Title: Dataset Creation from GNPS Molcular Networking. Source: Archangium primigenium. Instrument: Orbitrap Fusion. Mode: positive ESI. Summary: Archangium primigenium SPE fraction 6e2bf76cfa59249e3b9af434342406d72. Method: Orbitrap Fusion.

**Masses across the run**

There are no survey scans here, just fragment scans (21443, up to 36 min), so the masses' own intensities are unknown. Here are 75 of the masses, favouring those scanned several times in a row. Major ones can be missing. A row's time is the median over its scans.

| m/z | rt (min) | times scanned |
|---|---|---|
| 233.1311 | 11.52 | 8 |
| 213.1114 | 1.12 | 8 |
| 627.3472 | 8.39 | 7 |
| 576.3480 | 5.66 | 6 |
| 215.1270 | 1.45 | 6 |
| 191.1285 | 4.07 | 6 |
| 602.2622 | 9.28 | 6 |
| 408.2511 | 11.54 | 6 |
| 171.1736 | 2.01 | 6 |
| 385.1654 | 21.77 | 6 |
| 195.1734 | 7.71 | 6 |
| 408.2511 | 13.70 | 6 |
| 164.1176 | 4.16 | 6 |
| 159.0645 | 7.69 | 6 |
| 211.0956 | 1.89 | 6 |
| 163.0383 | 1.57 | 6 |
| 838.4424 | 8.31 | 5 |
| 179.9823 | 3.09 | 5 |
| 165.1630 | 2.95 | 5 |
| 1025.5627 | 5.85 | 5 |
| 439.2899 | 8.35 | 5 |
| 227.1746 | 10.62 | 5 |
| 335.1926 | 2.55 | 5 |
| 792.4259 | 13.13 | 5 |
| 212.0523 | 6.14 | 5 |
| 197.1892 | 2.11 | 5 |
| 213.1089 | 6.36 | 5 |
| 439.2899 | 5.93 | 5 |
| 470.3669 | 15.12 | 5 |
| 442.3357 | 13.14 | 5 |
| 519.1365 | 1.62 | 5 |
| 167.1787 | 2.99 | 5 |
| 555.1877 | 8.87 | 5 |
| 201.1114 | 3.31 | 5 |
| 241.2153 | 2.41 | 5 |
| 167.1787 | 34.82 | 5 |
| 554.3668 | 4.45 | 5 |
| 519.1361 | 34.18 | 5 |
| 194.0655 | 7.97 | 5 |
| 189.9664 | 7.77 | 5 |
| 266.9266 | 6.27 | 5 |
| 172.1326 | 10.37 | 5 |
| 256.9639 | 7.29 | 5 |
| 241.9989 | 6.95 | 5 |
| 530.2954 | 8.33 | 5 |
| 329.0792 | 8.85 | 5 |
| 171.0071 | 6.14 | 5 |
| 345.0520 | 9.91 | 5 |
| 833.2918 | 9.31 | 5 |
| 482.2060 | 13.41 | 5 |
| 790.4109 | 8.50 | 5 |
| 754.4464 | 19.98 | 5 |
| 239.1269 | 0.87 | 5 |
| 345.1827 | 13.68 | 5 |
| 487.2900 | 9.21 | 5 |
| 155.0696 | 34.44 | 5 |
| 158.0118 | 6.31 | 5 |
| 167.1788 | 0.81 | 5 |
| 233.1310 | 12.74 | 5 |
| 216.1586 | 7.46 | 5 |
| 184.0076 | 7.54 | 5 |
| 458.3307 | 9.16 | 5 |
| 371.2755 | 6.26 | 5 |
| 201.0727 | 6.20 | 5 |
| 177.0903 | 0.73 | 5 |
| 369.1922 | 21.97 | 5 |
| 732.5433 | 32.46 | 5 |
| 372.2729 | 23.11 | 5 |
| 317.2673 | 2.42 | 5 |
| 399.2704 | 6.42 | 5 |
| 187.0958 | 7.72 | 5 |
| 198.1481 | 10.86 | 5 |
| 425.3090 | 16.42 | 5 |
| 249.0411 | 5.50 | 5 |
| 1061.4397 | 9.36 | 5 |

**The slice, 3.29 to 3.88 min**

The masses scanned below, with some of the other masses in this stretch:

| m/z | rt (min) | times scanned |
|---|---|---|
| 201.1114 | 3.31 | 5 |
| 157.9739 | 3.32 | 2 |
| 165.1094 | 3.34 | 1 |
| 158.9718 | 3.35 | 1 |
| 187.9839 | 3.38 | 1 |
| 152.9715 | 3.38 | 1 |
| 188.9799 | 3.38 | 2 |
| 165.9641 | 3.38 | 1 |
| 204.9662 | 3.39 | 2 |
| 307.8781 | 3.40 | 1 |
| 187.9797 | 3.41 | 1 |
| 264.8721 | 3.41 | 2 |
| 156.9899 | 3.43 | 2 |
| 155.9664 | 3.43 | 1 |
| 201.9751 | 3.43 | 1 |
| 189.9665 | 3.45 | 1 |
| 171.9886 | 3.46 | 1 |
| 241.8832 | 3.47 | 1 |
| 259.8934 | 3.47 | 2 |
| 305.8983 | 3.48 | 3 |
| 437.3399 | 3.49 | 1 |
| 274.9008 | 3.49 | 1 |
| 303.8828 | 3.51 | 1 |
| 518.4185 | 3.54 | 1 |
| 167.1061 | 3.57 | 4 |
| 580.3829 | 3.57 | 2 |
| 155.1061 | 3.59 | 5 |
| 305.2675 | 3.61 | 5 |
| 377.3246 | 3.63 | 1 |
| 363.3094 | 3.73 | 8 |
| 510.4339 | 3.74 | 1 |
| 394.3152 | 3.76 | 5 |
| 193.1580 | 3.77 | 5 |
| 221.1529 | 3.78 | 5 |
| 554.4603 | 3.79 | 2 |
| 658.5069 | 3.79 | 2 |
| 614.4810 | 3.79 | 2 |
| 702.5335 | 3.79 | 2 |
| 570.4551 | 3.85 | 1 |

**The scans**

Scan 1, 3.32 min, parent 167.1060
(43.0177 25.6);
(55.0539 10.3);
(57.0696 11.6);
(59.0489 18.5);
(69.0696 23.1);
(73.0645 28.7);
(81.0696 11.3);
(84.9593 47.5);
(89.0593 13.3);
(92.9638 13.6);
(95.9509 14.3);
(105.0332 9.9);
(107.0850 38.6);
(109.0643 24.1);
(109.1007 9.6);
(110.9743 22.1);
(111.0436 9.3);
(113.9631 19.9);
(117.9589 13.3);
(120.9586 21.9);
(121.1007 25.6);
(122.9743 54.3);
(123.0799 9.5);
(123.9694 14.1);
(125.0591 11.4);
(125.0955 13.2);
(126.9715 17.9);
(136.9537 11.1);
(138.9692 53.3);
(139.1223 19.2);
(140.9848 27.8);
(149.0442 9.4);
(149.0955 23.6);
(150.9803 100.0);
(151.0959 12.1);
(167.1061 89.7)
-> Ion C10H15O2+, likely [M+H]+ of C10H14O2; structure open.

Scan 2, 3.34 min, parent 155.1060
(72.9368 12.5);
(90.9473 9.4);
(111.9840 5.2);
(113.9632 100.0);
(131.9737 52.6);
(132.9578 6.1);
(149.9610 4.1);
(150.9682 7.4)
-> Ion formula C9H15O2+; adduct and structure open. A better scan would help confirm this. Much of the strong signal is not assigned to this ion.

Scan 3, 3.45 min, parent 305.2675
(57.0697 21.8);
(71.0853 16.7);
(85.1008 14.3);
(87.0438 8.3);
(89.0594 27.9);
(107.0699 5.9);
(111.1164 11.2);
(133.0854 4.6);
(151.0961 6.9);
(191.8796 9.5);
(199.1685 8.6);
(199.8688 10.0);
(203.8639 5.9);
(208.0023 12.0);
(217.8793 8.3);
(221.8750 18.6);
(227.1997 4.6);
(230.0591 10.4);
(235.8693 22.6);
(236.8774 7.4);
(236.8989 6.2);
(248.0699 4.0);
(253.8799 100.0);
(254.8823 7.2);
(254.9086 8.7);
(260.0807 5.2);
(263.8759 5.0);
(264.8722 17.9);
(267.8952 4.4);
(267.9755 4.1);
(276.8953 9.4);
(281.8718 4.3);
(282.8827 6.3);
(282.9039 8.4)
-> Ion formula C17H37O4+; adduct and structure open. A better scan would help confirm this. Much of the strong signal is not assigned to this ion.

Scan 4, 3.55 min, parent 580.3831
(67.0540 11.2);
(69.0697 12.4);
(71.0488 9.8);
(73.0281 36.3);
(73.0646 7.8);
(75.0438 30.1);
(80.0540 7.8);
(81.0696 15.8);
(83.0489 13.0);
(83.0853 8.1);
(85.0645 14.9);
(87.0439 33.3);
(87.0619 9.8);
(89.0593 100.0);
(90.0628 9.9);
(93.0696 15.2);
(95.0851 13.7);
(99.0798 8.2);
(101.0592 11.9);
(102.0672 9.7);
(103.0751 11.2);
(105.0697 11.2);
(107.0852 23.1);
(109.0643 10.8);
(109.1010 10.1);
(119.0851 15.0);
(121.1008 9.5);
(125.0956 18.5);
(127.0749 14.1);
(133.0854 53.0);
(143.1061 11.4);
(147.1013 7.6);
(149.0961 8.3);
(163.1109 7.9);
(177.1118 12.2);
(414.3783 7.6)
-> Fragments with one fitting formula: 163.1109 C11H15O+, 147.1013 C7H15O3+, 143.1061 C8H15O2+, 133.0854 C6H13O3+, 127.0749 C7H11O2+, 125.0956 C8H13O+, 121.1008 C9H13+, 119.0851 C9H11+, 109.1010 C8H13+, 109.0643 C7H9O+, 107.0852 C8H11+, 105.0697 C8H9+, 103.0751 C5H11O2+, 101.0592 C5H9O2+, 99.0798 C6H11O+, 95.0851 C7H11+, 93.0696 C7H9+, 89.0593 C4H9O2+, 87.0439 C4H7O2+, 85.0645 C5H9O+, 83.0853 C6H11+, 83.0489 C5H7O+, 81.0696 C6H9+, 75.0438 C3H7O2+, 73.0646 C4H9O+, 73.0281 C3H5O2+, 71.0488 C4H7O+, 69.0697 C5H9+, 67.0540 C5H7+. Possible markers: 133.0854 (polyethylene glycol unit), 89.0593 (polyethylene glycol unit). Formula candidates: C32H54NO8+ 0.37. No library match.

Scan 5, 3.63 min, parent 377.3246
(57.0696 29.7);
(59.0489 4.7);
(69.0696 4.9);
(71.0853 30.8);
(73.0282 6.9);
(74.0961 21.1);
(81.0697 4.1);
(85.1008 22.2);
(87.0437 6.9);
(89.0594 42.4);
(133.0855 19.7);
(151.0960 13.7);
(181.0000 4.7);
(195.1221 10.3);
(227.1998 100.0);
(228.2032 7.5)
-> Ion formula C21H45O5+; adduct and structure open. Estimated probability 0.99. Class: Organooxygen compounds.
Annotated peaks:
- 57.0696: C4H9+
- 59.0489: C3H7O+
- 69.0696: C5H9+
- 71.0853: C5H11+
- 73.0282: C3H5O2+
- 81.0697: C6H9+
- 85.1008: C6H13+
- 87.0437: C4H7O2+
- 151.0960: C6H15O4+
- 195.1221: C8H19O5+

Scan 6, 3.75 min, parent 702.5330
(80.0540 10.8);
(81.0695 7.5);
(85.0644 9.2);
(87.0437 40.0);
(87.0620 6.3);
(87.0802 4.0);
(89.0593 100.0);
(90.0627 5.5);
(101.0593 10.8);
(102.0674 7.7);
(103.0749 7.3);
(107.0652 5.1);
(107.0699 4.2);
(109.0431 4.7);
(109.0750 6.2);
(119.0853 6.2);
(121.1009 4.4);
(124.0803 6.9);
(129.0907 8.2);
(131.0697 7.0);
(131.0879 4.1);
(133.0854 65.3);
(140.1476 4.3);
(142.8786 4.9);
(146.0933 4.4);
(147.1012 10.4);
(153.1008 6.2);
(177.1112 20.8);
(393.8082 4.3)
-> Tentative composition C35H76NO12+. Estimated probability 0.64.
Annotated peaks:
- 81.0695: C6H9+
- 85.0644: C5H9O+
- 87.0437: C4H7O2+
- 87.0802: C5H11O+
- 89.0593: C4H9O2+
- 101.0593: C5H9O2+
- 103.0749: C5H11O2+
- 107.0699: C4H11O3+
- 119.0853: C9H11+
- 121.1009: C9H13+
- 129.0907: C7H13O2+
- 131.0697: C6H11O3+
- 133.0854: C6H13O3+
- 147.1012: C7H15O3+
- 177.1112: C8H17O4+
Ranked candidates for C35H72O12 [M+NH4]+:
- CCCCCCCCCCCCCOCCOCCOCCOCCOCCOCCOCCOCCOCCOCCOCCO 13%
- something else 87%

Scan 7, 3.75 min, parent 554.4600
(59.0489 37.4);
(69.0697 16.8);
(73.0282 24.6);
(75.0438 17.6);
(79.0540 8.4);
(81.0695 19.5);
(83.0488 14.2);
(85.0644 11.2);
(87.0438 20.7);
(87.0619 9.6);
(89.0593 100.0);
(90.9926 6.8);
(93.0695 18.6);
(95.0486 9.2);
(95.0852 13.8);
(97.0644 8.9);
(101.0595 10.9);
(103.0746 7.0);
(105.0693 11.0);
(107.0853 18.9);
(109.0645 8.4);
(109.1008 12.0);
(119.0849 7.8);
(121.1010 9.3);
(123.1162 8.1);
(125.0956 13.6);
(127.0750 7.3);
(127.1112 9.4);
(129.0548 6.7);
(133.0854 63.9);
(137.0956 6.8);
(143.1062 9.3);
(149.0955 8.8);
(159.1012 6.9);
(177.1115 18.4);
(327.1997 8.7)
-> Fragments with one fitting formula: 159.1012 C8H15O3+, 149.0955 C10H13O+, 143.1062 C8H15O2+, 137.0956 C9H13O+, 133.0854 C6H13O3+, 127.1112 C8H15O+, 127.0750 C7H11O2+, 125.0956 C8H13O+, 123.1162 C9H15+, 121.1010 C9H13+, 119.0849 C9H11+, 109.1008 C8H13+, 109.0645 C7H9O+, 107.0853 C8H11+, 105.0693 C8H9+, 103.0746 C5H11O2+, 101.0595 C5H9O2+, 97.0644 C6H9O+, 95.0852 C7H11+, 95.0486 C6H7O+, 93.0695 C7H9+, 89.0593 C4H9O2+, 87.0438 C4H7O2+, 85.0644 C5H9O+, 83.0488 C5H7O+, 81.0695 C6H9+, 79.0540 C6H7+, 75.0438 C3H7O2+, 73.0282 C3H5O2+, 69.0697 C5H9+, 59.0489 C3H7O+. Possible markers: 133.0854 (polyethylene glycol unit), 89.0593 (polyethylene glycol unit). Formula: undetermined. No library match.

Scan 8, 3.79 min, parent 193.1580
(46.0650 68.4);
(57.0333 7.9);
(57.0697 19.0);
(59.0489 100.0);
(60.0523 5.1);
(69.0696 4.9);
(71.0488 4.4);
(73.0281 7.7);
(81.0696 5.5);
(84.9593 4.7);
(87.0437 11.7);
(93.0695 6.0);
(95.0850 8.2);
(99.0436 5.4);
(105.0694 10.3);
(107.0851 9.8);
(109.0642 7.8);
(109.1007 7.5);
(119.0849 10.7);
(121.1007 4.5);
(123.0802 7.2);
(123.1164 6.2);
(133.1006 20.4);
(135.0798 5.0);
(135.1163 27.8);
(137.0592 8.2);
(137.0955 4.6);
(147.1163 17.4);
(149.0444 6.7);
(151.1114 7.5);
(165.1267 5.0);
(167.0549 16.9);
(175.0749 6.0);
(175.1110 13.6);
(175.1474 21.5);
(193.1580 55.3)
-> Ion C13H21O+, likely [M+H]+ of C13H20O; structure open. Estimated probability 0.80.
Annotated peaks:
- 57.0333: C3H5O+
- 57.0697: C4H9+
- 59.0489: C3H7O+
- 69.0696: C5H9+
- 71.0488: C4H7O+
- 81.0696: C6H9+
- 93.0695: C7H9+
- 95.0850: C7H11+
- 105.0694: C8H9+
- 107.0851: C8H11+
- 109.0642: C7H9O+
- 109.1007: C8H13+
- 119.0849: C9H11+
- 121.1007: C9H13+
- 123.0802: C8H11O+
- 123.1164: C9H15+
- 133.1006: C10H13+
- 135.0798: C9H11O+
- 135.1163: C10H15+
- 137.0955: C9H13O+
- 147.1163: C11H15+
- 151.1114: C10H15O+
- 165.1267: C11H17O+
- 175.1474: C13H19+
- 193.1580: C13H21O+ precursor

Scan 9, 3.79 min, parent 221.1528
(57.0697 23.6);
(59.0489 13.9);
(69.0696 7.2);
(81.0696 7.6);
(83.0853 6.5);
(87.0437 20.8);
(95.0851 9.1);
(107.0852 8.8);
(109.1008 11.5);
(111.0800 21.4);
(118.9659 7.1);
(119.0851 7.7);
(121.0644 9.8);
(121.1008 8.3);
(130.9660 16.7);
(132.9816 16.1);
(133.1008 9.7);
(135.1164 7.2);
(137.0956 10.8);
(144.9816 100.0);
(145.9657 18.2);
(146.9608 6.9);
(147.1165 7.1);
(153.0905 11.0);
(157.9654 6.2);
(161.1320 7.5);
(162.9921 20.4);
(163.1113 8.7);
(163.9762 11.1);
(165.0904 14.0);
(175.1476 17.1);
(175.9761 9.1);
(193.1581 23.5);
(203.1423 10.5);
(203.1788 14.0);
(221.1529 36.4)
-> Ion C14H21O2+, likely [M+H]+ of C14H20O2; structure open.

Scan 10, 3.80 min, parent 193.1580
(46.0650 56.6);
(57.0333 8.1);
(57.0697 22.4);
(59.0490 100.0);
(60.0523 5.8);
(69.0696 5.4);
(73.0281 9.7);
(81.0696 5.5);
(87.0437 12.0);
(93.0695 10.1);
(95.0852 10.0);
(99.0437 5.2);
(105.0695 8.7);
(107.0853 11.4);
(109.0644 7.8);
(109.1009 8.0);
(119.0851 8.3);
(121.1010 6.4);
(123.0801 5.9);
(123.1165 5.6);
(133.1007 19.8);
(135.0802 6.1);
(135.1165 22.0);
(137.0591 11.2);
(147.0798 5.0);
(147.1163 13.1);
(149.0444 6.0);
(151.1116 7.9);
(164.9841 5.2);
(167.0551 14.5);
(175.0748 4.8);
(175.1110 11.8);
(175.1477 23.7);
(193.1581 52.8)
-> Ion C13H21O+, likely [M+H]+ of C13H20O; structure open. Estimated probability 0.80.
Annotated peaks:
- 57.0333: C3H5O+
- 57.0697: C4H9+
- 59.0490: C3H7O+
- 69.0696: C5H9+
- 81.0696: C6H9+
- 93.0695: C7H9+
- 95.0852: C7H11+
- 105.0695: C8H9+
- 107.0853: C8H11+
- 109.0644: C7H9O+
- 109.1009: C8H13+
- 119.0851: C9H11+
- 121.1010: C9H13+
- 123.0801: C8H11O+
- 123.1165: C9H15+
- 133.1007: C10H13+
- 135.0802: C9H11O+
- 135.1165: C10H15+
- 147.1163: C11H15+
- 151.1116: C10H15O+
- 175.1477: C13H19+
- 193.1581: C13H21O+ precursor

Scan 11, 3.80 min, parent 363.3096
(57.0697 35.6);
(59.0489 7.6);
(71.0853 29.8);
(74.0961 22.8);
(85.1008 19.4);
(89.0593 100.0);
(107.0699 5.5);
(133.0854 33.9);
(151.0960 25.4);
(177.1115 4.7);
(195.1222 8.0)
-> Tentatively 2-[2-[2-[2-(5-methylundecoxy)ethoxy]ethoxy]ethoxy]ethanol, CCCCCCC(C)CCCCOCCOCCOCCOCCO or a related isomer (C20H42O5, [M+H]+). Estimated probability 0.52. Class: Organooxygen compounds.
Annotated peaks:
- 57.0697: C4H9+
- 59.0489: C3H7O+
- 71.0853: C5H11+
- 85.1008: C6H13+
- 107.0699: C4H11O3+
- 151.0960: C6H15O4+
- 195.1222: C8H19O5+

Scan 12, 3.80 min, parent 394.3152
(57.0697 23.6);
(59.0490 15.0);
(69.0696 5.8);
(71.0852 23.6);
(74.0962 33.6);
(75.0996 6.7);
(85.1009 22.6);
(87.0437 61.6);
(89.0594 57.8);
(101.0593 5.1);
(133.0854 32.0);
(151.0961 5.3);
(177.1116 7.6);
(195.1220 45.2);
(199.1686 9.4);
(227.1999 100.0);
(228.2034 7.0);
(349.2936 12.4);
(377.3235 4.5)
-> Tentative composition C20H44NO6+. Estimated probability 0.84.
Annotated peaks:
- 57.0697: C4H9+
- 59.0490: C3H7O+
- 69.0696: C5H9+
- 71.0852: C5H11+
- 85.1009: C6H13+
- 87.0437: C4H7O2+
- 89.0594: C4H9O2+
- 101.0593: C5H9O2+
- 133.0854: C6H13O3+
- 151.0961: C6H15O4+
- 177.1116: C8H17O4+
- 195.1220: C8H19O5+
- 199.1686: C12H23O2+
- 349.2936: C19H41O5+

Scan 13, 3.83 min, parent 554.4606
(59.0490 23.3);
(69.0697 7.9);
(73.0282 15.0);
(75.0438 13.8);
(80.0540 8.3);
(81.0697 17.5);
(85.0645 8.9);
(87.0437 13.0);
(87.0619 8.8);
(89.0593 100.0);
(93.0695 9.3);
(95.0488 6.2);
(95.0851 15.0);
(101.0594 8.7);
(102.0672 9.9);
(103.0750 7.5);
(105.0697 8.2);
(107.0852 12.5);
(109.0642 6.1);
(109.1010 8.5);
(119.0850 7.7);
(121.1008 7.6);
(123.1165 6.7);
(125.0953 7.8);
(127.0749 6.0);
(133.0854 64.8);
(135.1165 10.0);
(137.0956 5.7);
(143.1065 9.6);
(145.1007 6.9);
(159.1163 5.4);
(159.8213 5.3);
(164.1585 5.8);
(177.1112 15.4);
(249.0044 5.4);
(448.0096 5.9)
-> Fragments with one fitting formula: 159.1163 C12H15+, 145.1007 C11H13+, 143.1065 C8H15O2+, 137.0956 C9H13O+, 135.1165 C10H15+, 133.0854 C6H13O3+, 127.0749 C7H11O2+, 125.0953 C8H13O+, 123.1165 C9H15+, 121.1008 C9H13+, 119.0850 C9H11+, 109.1010 C8H13+, 109.0642 C7H9O+, 107.0852 C8H11+, 105.0697 C8H9+, 103.0750 C5H11O2+, 101.0594 C5H9O2+, 95.0851 C7H11+, 95.0488 C6H7O+, 93.0695 C7H9+, 89.0593 C4H9O2+, 87.0437 C4H7O2+, 85.0645 C5H9O+, 81.0697 C6H9+, 75.0438 C3H7O2+, 73.0282 C3H5O2+, 69.0697 C5H9+, 59.0490 C3H7O+. Possible markers: 133.0854 (polyethylene glycol unit), 89.0593 (polyethylene glycol unit). Formula: undetermined. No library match.

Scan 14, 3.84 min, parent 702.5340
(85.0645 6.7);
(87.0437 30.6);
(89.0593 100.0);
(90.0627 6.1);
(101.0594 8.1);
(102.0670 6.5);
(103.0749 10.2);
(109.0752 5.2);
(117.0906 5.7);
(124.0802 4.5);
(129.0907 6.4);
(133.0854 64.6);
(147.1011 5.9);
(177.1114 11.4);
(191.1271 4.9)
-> Tentatively CCCCCCCCCCCCCOCCOCCOCCOCCOCCOCCOCCOCCOCCOCCOCCO or a related isomer (C35H72O12, [M+NH4]+). Estimated probability 0.56. Class: Organooxygen compounds.
Annotated peaks:
- 85.0645: C5H9O+
- 87.0437: C4H7O2+
- 89.0593: C4H9O2+
- 101.0594: C5H9O2+
- 103.0749: C5H11O2+
- 117.0906: C6H13O2+
- 129.0907: C7H13O2+
- 133.0854: C6H13O3+
- 147.1011: C7H15O3+
- 177.1114: C8H17O4+
- 191.1271: C9H19O4+

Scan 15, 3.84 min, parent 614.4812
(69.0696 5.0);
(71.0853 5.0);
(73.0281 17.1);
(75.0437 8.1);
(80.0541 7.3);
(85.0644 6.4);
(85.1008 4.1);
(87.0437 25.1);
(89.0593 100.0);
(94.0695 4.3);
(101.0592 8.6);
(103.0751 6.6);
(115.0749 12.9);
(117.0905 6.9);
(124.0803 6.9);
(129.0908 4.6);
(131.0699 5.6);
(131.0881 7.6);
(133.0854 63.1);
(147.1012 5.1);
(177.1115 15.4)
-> Ion C31H68NO10+, likely [M+NH4]+ of C31H64O10; structure open. Estimated probability 0.74. Class: Organooxygen compounds.
Annotated peaks:
- 69.0696: C5H9+
- 71.0853: C5H11+
- 73.0281: C3H5O2+
- 75.0437: C3H7O2+
- 85.0644: C5H9O+
- 85.1008: C6H13+
- 87.0437: C4H7O2+
- 89.0593: C4H9O2+
- 101.0592: C5H9O2+
- 103.0751: C5H11O2+
- 115.0749: C6H11O2+
- 117.0905: C6H13O2+
- 129.0908: C7H13O2+
- 131.0699: C6H11O3+
- 133.0854: C6H13O3+
- 147.1012: C7H15O3+
- 177.1115: C8H17O4+
Ranked candidates for C31H64O10 [M+NH4]+:
- CCCCCCCCCCCCCOCCOCCOCCOCCOCCOCCOCCOCCOCCO 32%
- something else 68%

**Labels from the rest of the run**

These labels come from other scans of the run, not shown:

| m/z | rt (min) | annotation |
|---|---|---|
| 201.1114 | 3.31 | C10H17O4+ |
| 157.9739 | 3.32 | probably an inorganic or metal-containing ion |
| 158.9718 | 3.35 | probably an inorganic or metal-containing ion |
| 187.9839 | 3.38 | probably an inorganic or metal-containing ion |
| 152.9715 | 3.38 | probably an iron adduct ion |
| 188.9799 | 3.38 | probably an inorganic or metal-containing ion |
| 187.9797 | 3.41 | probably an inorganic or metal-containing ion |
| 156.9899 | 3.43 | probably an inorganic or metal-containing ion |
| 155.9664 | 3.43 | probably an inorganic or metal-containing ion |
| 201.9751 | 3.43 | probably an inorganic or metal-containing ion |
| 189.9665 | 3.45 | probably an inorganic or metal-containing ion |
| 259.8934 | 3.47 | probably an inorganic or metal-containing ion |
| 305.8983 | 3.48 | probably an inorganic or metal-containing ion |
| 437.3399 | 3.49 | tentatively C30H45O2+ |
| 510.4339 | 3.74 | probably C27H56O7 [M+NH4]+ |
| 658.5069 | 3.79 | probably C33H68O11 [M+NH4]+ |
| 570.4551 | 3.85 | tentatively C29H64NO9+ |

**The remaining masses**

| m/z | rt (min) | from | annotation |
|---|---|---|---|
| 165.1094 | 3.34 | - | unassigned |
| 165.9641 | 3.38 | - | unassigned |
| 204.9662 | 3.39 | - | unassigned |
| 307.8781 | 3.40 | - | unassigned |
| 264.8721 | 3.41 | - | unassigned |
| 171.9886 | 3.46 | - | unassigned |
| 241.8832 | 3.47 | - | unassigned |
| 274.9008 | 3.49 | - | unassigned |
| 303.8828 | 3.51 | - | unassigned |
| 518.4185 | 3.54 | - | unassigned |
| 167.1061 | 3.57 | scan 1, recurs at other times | probably C10H14O2 [M+H]+ (perhaps background, or a peak's tail) |
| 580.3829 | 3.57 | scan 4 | unassigned |
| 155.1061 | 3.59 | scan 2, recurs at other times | probably C9H15O2+ (the spectrum may be mixed) (perhaps background, or a peak's tail) |
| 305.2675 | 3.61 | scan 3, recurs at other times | probably C17H37O4+ (the spectrum may be mixed) (perhaps background, or a peak's tail) |
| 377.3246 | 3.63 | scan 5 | C21H45O5+ |
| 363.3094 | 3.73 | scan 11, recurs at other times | tentatively 2-[2-[2-[2-(5-methylundecoxy)ethoxy]ethoxy]ethoxy]ethanol or an isomer, C20H42O5 [M+H]+, usually a lab contaminant (perhaps background, or a peak's tail) |
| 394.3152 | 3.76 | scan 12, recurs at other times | tentatively C20H44NO6+ (perhaps background, or a peak's tail) |
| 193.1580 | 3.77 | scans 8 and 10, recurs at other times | probably C13H20O [M+H]+ (perhaps background, or a peak's tail) |
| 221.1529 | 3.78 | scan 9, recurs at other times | probably C14H20O2 [M+H]+ (perhaps background, or a peak's tail) |
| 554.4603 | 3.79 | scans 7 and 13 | unassigned |
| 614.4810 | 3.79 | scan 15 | probably C31H64O10 [M+NH4]+ |
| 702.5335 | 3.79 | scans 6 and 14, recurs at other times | tentatively CCCCCCCCCCCCCOCCOCCOCCOCCOCCOCCOCCOCCOCCOCCOCCO or an isomer, C35H72O12 [M+NH4]+, usually a lab contaminant (perhaps background, or a peak's tail) |